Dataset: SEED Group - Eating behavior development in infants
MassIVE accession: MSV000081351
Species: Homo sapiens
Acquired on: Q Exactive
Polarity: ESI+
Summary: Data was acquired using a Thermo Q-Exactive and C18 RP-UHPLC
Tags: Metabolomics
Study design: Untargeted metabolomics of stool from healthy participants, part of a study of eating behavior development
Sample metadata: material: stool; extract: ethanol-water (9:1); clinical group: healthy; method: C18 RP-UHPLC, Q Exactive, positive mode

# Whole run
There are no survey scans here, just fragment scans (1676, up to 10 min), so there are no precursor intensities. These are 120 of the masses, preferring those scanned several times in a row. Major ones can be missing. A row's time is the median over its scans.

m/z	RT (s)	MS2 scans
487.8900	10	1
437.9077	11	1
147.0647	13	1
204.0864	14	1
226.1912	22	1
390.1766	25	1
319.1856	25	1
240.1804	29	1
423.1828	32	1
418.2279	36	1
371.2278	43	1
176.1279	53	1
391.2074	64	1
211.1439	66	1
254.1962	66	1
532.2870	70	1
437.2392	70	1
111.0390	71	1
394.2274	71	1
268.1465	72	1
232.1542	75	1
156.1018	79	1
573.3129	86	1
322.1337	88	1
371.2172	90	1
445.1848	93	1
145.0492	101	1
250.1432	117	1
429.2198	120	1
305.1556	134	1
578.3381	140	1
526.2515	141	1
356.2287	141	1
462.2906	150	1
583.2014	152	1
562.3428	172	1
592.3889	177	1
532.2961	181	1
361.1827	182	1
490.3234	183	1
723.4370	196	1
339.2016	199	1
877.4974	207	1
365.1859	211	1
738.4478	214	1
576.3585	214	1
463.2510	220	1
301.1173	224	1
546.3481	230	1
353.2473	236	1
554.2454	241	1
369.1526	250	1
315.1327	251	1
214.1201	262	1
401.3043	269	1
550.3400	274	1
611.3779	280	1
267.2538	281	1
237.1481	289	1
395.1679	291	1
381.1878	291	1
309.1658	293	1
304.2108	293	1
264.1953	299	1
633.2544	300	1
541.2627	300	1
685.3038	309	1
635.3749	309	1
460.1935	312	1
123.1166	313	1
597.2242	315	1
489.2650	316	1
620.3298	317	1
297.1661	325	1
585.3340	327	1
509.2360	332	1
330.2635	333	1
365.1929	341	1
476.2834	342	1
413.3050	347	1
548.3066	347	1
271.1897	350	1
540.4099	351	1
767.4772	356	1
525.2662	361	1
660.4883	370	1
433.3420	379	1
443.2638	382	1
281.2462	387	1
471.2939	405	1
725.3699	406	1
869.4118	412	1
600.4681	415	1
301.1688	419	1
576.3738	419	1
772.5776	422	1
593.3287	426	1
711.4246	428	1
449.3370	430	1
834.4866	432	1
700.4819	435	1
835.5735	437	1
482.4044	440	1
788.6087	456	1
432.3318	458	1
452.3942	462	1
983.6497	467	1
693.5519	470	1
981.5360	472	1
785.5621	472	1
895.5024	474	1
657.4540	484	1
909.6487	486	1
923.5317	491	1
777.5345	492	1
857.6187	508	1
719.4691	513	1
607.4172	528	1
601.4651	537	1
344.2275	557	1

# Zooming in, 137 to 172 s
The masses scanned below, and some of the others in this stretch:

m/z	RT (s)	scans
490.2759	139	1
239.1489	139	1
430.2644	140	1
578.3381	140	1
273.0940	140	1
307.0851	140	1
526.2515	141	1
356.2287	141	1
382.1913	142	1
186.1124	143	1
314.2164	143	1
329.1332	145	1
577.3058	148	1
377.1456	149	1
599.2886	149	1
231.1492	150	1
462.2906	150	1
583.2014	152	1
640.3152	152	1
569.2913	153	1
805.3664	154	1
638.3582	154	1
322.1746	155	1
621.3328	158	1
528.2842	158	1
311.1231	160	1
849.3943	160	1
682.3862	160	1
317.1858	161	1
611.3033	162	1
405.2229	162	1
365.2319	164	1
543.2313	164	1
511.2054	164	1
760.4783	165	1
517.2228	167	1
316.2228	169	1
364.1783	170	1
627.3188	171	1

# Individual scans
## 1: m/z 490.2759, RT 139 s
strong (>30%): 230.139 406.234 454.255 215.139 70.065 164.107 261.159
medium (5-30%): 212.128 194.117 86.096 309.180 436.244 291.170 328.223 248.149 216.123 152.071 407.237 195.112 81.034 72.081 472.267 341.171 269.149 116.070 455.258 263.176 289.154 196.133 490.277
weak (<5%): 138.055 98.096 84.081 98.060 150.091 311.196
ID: Likely formula C22H39N3O9 ([M+H]+, ion C22H40N3O9+). Likely class: Carboxylic acids and derivatives.
Peaks:
  490.277 C22H40N3O9+ precursor
  472.267 C22H38N3O8+ loss of H2O
  454.255 C22H36N3O7+ loss of 2 H2O
  436.244 C22H34N3O6+ loss of 3 H2O
  406.234 C21H32N3O5+
  341.171 C16H25N2O6+
  328.223 C16H30N3O4+
  311.196 C16H27N2O4+
  309.180 C16H25N2O4+
  269.149 C13H21N2O4+
  263.176 C15H23N2O2+
  261.159 C15H21N2O2+
  248.149 C11H22NO5+
  230.139 C11H20NO4+
  216.123 C10H18NO4+
  215.139 C10H19N2O3+
  212.128 C11H18NO3+
  196.133 C11H18NO2+
  195.112 C10H15N2O2+
  194.117 C11H16NO2+
  164.107 C10H14NO+
  152.071 C8H10NO2+
  150.091 C9H12NO+
  138.055 C7H8NO2+
  116.070 C5H10NO2+
  98.096 C6H12N+
  98.060 C5H8NO+
  86.096 C5H12N+
  84.081 C5H10N+
  81.034 C5H5O+
  72.081 C4H10N+
  70.065 C4H8N+

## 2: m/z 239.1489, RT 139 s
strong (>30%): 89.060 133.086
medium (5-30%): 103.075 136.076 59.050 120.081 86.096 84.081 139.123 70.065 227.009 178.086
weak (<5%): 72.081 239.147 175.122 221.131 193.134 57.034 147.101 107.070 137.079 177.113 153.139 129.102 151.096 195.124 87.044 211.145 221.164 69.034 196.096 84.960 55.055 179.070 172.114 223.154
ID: Likely formula C10H22O6 ([M+H]+, ion C10H23O6+).
Peaks:
  239.147 C10H23O6+ precursor
  103.075 C5H11O2+
  89.060 C4H9O2+
  59.050 C3H7O+
Candidates for C10H22O6 [M+H]+, with the chance of each:
  pentaethylene glycol, OCCOCCOCCOCCOCCO, p=0.43
  other, p=0.57

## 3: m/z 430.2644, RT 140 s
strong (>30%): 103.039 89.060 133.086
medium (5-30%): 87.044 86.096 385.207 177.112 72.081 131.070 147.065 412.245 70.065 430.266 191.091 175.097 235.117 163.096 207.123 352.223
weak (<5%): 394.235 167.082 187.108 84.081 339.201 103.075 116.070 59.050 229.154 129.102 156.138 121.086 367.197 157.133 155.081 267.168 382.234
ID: Composition C18H40NO10+; not identified further.
Peaks:
  430.266 C18H40NO10+ precursor
  385.207 C16H33O10+ loss of C2H7N
  339.201 C15H31O8+ loss of C3H9NO2
  235.117 C10H19O6+
  207.123 C9H19O5+
  191.091 C8H15O5+
  177.112 C8H17O4+
  175.097 C8H15O4+
  163.096 C7H15O4+
  147.065 C6H11O4+
  131.070 C6H11O3+
  103.039 C4H7O3+
  89.060 C4H9O2+
  87.044 C4H7O2+

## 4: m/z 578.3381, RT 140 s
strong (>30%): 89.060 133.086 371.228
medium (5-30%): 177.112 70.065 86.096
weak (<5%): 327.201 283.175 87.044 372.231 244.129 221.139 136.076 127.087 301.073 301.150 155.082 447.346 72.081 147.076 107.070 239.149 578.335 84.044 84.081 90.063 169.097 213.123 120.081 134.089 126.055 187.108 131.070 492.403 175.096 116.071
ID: Likely formula C28H44N6O7 ([M+H]+, ion C28H45N6O7+). The selected precursor is its M+1 isotope peak.

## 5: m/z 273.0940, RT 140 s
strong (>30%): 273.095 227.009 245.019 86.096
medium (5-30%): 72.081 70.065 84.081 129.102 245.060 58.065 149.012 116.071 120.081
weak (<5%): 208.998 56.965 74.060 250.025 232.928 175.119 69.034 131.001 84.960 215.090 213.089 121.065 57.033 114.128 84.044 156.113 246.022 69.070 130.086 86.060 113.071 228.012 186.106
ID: Reads as inorganic or metal-containing ion. This scan alone may not settle the call.

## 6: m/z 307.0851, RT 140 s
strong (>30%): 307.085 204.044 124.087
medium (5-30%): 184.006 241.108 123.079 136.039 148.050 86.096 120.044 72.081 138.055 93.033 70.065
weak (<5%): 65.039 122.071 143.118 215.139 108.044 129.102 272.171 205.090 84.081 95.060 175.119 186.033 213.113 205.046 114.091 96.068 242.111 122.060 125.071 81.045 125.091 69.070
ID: Likely Cc1cc(C)nc(NS(=O)(=O)c2ccc(NC=O)cc2)n1 (C13H14N4O3S, [M+H]+). Likely class: Benzene and substituted derivatives.
Peaks:
  307.085 C13H15N4O3S+ precursor
  241.108 C13H13N4O+ loss of H2O2S
  204.044 C6H10N3O3S+
  184.006 C7H6NO3S+ (*S(=O)(=O)c1ccc(NC=O)cc1)
  148.050 C7H6N3O+
  138.055 C7H8NO2+
  136.039 C7H6NO2+
  124.087 C6H10N3+ (*Nc1nc(C)cc(C)n1)
  123.079 C6H9N3+•
  122.071 C6H8N3+ (*Nc1nc(C)cc(C)n1)
  120.044 C7H6NO+ (*c1ccc(NC=O)cc1)
  108.044 C6H6NO+
  93.033 C6H5O+
  72.081 C4H10N+
  70.065 C4H8N+
  65.039 C5H5+
Candidates for C13H14N4O3S [M+H]+, with the chance of each:
  Cc1cc(C)nc(NS(=O)(=O)c2ccc(NC=O)cc2)n1, p=0.72
  other, p=0.28

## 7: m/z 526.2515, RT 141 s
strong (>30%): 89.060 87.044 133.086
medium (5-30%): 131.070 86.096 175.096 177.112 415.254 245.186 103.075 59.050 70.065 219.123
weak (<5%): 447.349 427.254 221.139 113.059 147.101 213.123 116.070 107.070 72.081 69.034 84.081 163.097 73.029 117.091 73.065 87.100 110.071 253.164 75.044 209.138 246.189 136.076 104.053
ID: By mass alone: 131.070 C6H11O3+, 103.075 C5H11O2+, 89.060 C4H9O2+, 87.044 C4H7O2+, 86.096 C5H12N+, 70.065 C4H8N+, 59.050 C3H7O+. Often a marker: 89.060 (polyethylene glycol unit), 86.096 (leucine or isoleucine immonium); isomers are possible. No formula scored well. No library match.

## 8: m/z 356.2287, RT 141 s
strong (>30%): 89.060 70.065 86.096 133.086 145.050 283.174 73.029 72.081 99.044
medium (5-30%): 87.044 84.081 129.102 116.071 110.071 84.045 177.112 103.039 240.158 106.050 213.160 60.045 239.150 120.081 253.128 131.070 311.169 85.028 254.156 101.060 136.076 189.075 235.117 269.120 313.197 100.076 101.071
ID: Ion formula probably C15H34NO8+. Another ion of the same compound would help confirm this.
Peaks:
  311.169 C13H27O8+ loss of C2H7N
  283.174 C12H27O7+ loss of C3H7NO
  253.128 C10H21O7+
  239.150 C10H23O6+
  189.075 C8H13O5+
  177.112 C8H17O4+
  145.050 C6H9O4+
  136.076 C8H10NO+
  131.070 C6H11O3+
  120.081 C8H10N+
  116.071 C5H10NO2+
  106.050 C3H8NO3+
  103.039 C4H7O3+
  101.060 C5H9O2+
  100.076 C5H10NO+
  99.044 C5H7O2+
  89.060 C4H9O2+
  87.044 C4H7O2+
  86.096 C5H12N+
  85.028 C4H5O2+
  84.081 C5H10N+
  84.045 C4H6NO+
  73.029 C3H5O2+
  72.081 C4H10N+
  70.065 C4H8N+
  60.045 C2H6NO+

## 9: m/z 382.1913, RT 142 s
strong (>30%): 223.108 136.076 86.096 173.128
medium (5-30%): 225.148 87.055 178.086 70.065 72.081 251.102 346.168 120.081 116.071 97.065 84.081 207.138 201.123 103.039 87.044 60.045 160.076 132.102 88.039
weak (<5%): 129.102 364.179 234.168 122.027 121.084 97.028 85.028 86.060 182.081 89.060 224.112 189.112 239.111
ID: By mass alone: 173.128 C8H17N2O2+, 136.076 C8H10NO+, 132.102 C6H14NO2+, 120.081 C8H10N+, 116.071 C5H10NO2+, 103.039 C4H7O3+, 97.065 C6H9O+, 88.039 C3H6NO2+, 87.055 C3H7N2O+, 87.044 C4H7O2+, 86.096 C5H12N+, 84.081 C5H10N+, 72.081 C4H10N+, 70.065 C4H8N+, 60.045 C2H6NO+. Often a marker: 136.076 (tyrosine immonium), 86.096 (leucine or isoleucine immonium); isomers are possible. No formula scored well. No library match.

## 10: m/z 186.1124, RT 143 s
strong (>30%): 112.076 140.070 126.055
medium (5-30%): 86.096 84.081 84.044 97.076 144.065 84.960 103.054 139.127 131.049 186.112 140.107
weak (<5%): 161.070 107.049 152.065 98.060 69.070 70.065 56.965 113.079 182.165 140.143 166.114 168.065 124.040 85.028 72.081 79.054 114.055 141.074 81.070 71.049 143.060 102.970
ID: Likely formula C9H15NO3 ([M+H]+, ion C9H16NO3+).
Peaks:
  186.112 C9H16NO3+ precursor
  144.065 C6H10NO3+ loss of C3H6
  140.107 C8H14NO+ loss of CH2O2
  140.070 C7H10NO2+ loss of C2H6O
  126.055 C6H8NO2+ loss of C3H8O
  112.076 C6H10NO+ loss of C3H6O2
  107.049 C7H7O+
  103.054 C8H7+
  86.096 C5H12N+
  84.081 C5H10N+
  84.044 C4H6NO+

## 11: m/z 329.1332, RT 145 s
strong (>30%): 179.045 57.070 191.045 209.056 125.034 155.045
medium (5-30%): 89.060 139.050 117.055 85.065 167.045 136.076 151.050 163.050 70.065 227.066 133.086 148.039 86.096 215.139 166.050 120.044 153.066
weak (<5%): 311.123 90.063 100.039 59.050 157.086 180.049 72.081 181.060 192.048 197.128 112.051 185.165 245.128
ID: Likely formula C14H20N2O7 ([M+H]+, ion C14H21N2O7+).
Peaks:
  311.123 C14H19N2O6+ loss of H2O
  227.066 C9H11N2O5+
  215.139 C10H19N2O3+
  209.056 C9H9N2O4+
  179.045 C8H7N2O3+
  167.045 C7H7N2O3+
  166.050 C8H8NO3+
  163.050 C8H7N2O2+
  157.086 C8H13O3+
  155.045 C6H7N2O3+
  153.066 C7H9N2O2+
  151.050 C7H7N2O2+
  148.039 C8H6NO2+
  139.050 C6H7N2O2+
  136.076 C8H10NO+
  125.034 C5H5N2O2+
  120.044 C7H6NO+
  117.055 C5H9O3+
  100.039 C4H6NO2+
  89.060 C4H9O2+
  86.096 C5H12N+
  85.065 C5H9O+
  70.065 C4H8N+
  59.050 C3H7O+
  57.070 C4H9+

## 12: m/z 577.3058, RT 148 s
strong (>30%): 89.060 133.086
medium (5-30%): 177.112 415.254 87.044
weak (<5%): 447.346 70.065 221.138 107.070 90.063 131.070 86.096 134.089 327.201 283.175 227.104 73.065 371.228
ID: Likely formula C24H48O15 ([M+H]+, ion C24H49O15+). Likely class: Organooxygen compounds.
Peaks:
  415.254 C18H39O10+
  177.112 C8H17O4+
  89.060 C4H9O2+
  87.044 C4H7O2+
Candidates for C24H48O15 [M+H]+, with the chance of each:
  OCCOCCOCCOCCOCCOCCOCCOCCOCCOC1OC(CO)C(O)C(O)C1O (in silico), p=0.22
  other, p=0.78

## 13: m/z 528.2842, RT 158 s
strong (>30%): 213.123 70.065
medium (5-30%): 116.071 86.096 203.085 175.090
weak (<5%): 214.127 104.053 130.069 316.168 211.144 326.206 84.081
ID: Composition C24H42N5O6S+; not identified further. Likely class: Polypeptides.
Peaks:
  213.123 C10H17N2O3+
  175.090 C7H15N2OS+
  116.071 C5H10NO2+
  86.096 C5H12N+
  70.065 C4H8N+

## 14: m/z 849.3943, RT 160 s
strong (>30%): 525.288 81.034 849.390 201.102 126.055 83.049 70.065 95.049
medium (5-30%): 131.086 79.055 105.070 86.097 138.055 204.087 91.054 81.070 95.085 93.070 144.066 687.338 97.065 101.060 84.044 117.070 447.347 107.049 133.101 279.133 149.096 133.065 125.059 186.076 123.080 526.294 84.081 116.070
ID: Neutral losses: C12H20O10 to 525.288. By mass alone: 149.096 C10H13O+, 144.066 C6H10NO3+, 138.055 C7H8NO2+, 131.086 C10H11+, 126.055 C6H8NO2+, 123.080 C8H11O+, 117.070 C9H9+, 116.070 C5H10NO2+, 107.049 C7H7O+, 105.070 C8H9+, 101.060 C5H9O2+, 97.065 C6H9O+, 95.085 C7H11+, 95.049 C6H7O+, 93.070 C7H9+, 91.054 C7H7+, 86.097 C5H12N+, 84.081 C5H10N+, 84.044 C4H6NO+, 83.049 C5H7O+, 81.070 C6H9+, 81.034 C5H5O+, 79.055 C6H7+, 70.065 C4H8N+. Often a marker: 91.054 (benzyl or tropylium), 86.097 (leucine or isoleucine immonium), 84.044 (glutamate or glutamine fragment); isomers are possible. No formula scored well. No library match.

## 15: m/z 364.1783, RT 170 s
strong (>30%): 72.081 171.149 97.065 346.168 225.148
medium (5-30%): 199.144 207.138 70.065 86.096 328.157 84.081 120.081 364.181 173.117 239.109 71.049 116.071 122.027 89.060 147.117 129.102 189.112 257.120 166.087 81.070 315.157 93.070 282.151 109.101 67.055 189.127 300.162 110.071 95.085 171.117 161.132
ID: Likely formula C16H29NO6S ([M+H]+, ion C16H30NO6S+). This scan alone may not settle the call.
Peaks:
  364.181 C16H30NO6S+ precursor
  346.168 C16H28NO5S+ loss of H2O
  328.157 C16H26NO4S+ loss of 2 H2O
  300.162 C15H26NO3S+ loss of CH2O2 + H2O
  282.151 C15H24NO2S+
  257.120 C13H21O3S+
  239.109 C13H19O2S+
  225.148 C13H21O3+
  207.138 C13H19O2+
  189.127 C13H17O+
  189.112 C9H17O4+
  173.117 C9H17O3+
  171.117 C13H15+
  166.087 C9H12NO2+
  161.132 C12H17+
  147.117 C11H15+
  122.027 C3H8NO2S+
  120.081 C8H10N+
  116.071 C5H10NO2+
  109.101 C8H13+
  97.065 C6H9O+
  95.085 C7H11+
  93.070 C7H9+
  89.060 C4H9O2+
  86.096 C5H12N+
  84.081 C5H10N+
  81.070 C6H9+
  72.081 C4H10N+
  71.049 C4H7O+
  70.065 C4H8N+
  67.055 C5H7+

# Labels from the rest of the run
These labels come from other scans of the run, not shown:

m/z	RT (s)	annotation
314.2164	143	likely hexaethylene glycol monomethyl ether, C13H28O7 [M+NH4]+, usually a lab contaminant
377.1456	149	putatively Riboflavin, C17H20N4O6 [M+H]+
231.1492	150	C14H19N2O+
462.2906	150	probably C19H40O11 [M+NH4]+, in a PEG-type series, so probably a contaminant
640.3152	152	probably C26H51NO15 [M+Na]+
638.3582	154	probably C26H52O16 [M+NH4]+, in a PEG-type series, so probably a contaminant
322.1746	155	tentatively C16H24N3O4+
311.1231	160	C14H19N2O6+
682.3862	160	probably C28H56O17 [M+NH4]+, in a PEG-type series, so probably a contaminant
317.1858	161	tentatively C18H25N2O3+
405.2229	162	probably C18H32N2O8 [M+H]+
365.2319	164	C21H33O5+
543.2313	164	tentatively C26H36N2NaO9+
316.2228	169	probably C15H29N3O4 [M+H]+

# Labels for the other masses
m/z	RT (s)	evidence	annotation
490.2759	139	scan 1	probably C22H39N3O9 [M+H]+
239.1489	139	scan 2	probably C10H22O6 [M+H]+
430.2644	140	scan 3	C18H40NO10+, in a PEG-type series, so probably a contaminant
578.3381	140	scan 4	perhaps an isotope peak of C28H45N6O7+
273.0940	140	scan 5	probably an inorganic or metal-containing ion
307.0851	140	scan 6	likely Cc1cc(C)nc(NS(=O)(=O)c2ccc(NC=O)cc2)n1, C13H14N4O3S [M+H]+
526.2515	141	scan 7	not assigned
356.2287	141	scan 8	tentatively C15H34NO8+
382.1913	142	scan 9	not assigned
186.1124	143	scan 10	probably C9H15NO3 [M+H]+
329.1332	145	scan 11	probably C14H20N2O7 [M+H]+
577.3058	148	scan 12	probably C24H48O15 [M+H]+
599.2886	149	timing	probably [M+Na]+ of the molecule that gives 577.3058 (C24H48O15)
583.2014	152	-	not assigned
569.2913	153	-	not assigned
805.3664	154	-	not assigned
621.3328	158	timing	probably [M+H]+ of the molecule that gives 638.3582 (C26H52O16), in a PEG-type series, so probably a contaminant
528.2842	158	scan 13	C24H42N5O6S+
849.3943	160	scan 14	not assigned
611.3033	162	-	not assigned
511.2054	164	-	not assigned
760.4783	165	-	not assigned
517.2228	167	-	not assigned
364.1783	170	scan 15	probably C16H29NO6S [M+H]+
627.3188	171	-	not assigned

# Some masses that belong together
- At 148 s, 2 masses probably come from one molecule, C24H48O15: 577.3058 [M+H]+ and 599.2886 [M+Na]+.
- At 154 s, 2 masses probably come from one molecule, C26H52O16, in a PEG-type series, so probably a contaminant: 638.3582 [M+NH4]+ and 621.3328 [M+H]+.